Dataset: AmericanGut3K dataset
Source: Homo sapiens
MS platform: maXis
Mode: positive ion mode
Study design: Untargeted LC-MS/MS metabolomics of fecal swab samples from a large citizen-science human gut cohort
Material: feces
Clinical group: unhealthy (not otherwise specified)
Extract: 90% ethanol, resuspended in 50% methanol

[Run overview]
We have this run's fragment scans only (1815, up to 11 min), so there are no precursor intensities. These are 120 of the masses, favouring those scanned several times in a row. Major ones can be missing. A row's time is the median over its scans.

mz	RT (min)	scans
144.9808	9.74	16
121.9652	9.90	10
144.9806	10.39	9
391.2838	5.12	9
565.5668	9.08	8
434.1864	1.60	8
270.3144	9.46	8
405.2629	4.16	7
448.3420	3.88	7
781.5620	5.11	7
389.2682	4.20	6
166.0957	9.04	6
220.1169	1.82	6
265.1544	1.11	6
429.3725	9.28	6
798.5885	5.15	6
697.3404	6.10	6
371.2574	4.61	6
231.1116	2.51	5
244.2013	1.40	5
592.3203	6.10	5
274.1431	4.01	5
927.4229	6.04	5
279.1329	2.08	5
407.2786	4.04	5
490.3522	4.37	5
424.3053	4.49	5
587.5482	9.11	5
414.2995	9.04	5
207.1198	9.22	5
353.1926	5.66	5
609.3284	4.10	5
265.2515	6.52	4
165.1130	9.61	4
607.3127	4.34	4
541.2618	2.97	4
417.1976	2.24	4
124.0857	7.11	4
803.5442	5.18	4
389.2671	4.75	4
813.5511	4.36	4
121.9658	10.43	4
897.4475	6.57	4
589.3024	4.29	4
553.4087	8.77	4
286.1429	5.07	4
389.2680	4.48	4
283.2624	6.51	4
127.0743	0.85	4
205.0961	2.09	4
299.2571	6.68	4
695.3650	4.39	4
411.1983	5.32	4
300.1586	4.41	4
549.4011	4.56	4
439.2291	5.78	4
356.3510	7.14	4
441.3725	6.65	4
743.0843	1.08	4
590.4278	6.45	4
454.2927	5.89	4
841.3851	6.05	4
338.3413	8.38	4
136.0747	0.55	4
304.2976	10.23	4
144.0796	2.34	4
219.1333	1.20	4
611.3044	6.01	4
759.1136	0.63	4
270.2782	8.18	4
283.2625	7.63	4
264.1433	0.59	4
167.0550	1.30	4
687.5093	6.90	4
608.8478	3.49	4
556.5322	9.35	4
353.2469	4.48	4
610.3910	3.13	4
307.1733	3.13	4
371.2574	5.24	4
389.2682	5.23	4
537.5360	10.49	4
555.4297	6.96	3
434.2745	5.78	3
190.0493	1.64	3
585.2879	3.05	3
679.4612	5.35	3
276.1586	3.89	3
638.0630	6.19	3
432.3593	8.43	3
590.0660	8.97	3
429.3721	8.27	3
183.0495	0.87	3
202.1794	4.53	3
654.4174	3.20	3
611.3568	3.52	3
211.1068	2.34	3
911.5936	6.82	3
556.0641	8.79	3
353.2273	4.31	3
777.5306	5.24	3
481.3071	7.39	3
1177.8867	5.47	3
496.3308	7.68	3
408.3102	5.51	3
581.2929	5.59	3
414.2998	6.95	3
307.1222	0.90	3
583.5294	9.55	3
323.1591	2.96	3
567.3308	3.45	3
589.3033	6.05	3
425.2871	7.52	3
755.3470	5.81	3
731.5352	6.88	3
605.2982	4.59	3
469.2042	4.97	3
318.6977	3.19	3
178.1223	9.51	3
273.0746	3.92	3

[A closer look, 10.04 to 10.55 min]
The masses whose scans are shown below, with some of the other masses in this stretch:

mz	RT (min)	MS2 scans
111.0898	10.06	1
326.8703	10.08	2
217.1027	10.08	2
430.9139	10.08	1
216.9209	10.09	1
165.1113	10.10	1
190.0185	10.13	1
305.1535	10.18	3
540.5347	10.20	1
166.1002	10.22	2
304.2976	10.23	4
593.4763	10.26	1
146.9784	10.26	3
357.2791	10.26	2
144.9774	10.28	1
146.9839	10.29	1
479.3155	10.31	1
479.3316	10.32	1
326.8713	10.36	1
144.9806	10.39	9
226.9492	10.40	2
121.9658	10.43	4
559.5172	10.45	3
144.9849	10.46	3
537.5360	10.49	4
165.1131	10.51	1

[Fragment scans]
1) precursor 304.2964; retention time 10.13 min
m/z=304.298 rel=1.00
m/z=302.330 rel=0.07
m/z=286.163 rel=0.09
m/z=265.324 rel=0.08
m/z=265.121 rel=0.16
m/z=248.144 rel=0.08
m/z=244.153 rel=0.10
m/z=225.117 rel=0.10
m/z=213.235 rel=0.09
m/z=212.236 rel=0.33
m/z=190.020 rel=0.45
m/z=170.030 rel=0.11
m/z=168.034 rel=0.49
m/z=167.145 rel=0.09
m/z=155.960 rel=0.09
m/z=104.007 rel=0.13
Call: Tentative composition C21H38N+. This scan alone may not settle the call.

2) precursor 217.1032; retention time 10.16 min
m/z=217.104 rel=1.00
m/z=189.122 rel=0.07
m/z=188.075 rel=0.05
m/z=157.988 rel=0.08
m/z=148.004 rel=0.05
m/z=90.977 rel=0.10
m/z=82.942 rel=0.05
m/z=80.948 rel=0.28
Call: Reads as inorganic or metal-containing ion. (p = 0.80)

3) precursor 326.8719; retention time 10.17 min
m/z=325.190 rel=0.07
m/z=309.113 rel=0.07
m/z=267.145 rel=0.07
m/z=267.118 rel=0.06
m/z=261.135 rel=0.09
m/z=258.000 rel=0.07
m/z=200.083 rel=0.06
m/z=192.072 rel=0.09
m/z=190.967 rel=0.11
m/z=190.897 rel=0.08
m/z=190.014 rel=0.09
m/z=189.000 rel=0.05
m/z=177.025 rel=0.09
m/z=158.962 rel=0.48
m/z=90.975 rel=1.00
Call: Likely salt cluster ion: C2H4O4Cl2F3Na3K+. This scan alone may not settle the call. (p = 0.91)

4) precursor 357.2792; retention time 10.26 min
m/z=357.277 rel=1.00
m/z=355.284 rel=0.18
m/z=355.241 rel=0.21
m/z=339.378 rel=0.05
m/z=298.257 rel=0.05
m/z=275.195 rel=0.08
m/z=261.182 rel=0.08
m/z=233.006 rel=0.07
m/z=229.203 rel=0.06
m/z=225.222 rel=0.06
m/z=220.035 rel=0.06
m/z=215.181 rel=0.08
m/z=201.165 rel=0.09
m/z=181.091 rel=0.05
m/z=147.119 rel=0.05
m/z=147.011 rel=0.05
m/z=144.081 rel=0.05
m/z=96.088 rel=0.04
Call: Composition C24H37O2+; not identified further. This scan alone may not settle the call.

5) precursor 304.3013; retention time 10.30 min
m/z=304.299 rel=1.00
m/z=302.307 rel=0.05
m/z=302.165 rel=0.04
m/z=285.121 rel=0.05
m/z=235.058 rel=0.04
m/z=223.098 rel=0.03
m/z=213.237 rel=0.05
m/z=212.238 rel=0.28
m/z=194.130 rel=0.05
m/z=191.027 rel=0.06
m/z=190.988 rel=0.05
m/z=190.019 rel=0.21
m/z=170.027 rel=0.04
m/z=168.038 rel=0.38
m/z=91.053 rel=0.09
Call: Tentative composition C21H38N+. This scan alone may not settle the call.

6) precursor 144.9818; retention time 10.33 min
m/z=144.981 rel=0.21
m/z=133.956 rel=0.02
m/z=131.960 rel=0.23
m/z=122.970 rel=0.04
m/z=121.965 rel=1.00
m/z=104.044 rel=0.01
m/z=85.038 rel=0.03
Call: Tentative composition C2H7ClO3P+. This scan alone may not settle the call. Some main peaks are unassigned, so the spectrum may be mixed.

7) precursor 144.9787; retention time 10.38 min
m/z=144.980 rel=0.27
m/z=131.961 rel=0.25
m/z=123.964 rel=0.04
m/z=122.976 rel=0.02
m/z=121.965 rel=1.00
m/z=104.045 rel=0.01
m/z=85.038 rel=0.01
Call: Reads as inorganic or metal-containing ion. This scan alone may not settle the call. (p = 0.76)

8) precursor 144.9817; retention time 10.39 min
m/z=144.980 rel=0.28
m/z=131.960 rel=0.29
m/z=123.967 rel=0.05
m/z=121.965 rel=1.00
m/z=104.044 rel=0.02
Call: Reads as inorganic or metal-containing ion. (p = 0.80)

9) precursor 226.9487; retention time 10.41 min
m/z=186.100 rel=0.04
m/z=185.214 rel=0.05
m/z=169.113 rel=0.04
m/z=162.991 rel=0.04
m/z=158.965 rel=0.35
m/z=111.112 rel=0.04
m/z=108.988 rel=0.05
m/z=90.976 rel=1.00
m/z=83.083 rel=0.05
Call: Reads as salt cluster ion. This scan alone may not settle the call. (p = 0.95)

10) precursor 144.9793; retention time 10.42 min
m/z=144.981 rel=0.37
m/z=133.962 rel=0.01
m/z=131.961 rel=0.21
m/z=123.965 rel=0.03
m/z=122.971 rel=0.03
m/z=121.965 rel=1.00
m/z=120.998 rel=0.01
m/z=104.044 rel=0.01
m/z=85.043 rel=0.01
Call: Tentative composition C2H7ClO3P+. This scan alone may not settle the call. Some main peaks are unassigned, so the spectrum may be mixed.

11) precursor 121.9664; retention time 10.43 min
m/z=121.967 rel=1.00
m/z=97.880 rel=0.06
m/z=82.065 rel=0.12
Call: Reads as inorganic or metal-containing ion. This scan alone may not settle the call. (p = 0.77)

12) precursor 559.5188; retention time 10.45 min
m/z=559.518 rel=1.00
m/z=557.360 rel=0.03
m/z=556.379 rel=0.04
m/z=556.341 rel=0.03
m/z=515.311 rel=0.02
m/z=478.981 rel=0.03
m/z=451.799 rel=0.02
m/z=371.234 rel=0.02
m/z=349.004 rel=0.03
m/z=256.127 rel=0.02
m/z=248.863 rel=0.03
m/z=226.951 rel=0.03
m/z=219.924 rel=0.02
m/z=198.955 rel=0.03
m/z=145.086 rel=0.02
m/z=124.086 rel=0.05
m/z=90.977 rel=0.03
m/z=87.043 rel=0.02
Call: Tentative composition C34H68N2NaO2+. This ion alone may not settle the call.

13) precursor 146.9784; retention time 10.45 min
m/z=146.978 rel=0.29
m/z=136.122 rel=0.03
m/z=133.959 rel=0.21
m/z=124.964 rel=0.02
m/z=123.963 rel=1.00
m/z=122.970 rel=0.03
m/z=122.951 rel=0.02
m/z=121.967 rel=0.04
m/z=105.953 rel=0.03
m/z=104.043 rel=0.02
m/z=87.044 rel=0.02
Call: Reads as inorganic or metal-containing ion. (p = 0.80)

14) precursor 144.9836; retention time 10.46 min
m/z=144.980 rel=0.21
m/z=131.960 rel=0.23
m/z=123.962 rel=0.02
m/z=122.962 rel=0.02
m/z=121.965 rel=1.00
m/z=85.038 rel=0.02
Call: Tentative composition C5H2N2NaS+. This scan alone may not settle the call. Some main peaks are unassigned, so the spectrum may be mixed.

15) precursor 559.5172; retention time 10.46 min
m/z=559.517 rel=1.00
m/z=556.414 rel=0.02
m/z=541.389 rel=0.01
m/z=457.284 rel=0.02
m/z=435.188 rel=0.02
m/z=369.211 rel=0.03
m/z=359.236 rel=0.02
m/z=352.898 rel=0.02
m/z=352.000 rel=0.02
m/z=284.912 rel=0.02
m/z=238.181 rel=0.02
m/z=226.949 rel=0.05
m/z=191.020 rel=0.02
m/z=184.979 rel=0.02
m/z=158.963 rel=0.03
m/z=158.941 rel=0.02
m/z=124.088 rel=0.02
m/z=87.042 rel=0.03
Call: Tentative composition C34H68N2NaO2+. This ion alone may not settle the call.

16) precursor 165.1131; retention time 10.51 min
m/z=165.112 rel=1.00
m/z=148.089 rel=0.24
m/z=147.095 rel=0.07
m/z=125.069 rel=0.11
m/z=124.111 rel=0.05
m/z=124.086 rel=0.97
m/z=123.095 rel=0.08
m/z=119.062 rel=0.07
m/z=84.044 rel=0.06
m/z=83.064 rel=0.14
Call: Tentative composition C8H13N4+. This scan alone may not settle the call. (p = 0.89).
Fragment ions: 124.086 C6H10N3+ (loss of C2H3N) | 165.112 C8H13N4+ precursor

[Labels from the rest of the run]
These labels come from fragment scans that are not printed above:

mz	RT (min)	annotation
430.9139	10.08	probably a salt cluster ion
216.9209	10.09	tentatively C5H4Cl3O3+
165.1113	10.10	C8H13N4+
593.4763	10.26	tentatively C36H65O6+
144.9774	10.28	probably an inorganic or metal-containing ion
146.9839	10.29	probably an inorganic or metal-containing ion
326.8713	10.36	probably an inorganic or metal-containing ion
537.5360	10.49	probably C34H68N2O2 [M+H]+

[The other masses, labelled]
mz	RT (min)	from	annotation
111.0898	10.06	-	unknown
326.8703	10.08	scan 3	probably a salt cluster ion
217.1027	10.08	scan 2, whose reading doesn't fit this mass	unknown
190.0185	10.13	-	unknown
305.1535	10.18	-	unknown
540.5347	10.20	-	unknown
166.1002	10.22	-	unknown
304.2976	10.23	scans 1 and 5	tentatively C21H38N+
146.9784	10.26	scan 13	probably an inorganic or metal-containing ion
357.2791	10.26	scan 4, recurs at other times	probably C24H37O2+ (perhaps background, or a peak's tail)
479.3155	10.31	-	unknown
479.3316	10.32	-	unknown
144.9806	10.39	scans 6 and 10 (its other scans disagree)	tentatively C2H7ClO3P+ (the spectrum may be mixed)
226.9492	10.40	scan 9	probably a salt cluster ion
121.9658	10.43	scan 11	probably an inorganic or metal-containing ion
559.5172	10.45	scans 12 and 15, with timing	probably [M+Na]+ of the molecule that gives 537.5360 (C34H68N2O2)
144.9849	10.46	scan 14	tentatively C5H2N2NaS+ (the spectrum may be mixed)
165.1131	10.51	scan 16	tentatively C8H13N4+

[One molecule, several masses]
- At 10.49 min, 2 masses probably come from one molecule, C34H68N2O2: 537.5360 [M+H]+ and 559.5172 [M+Na]+.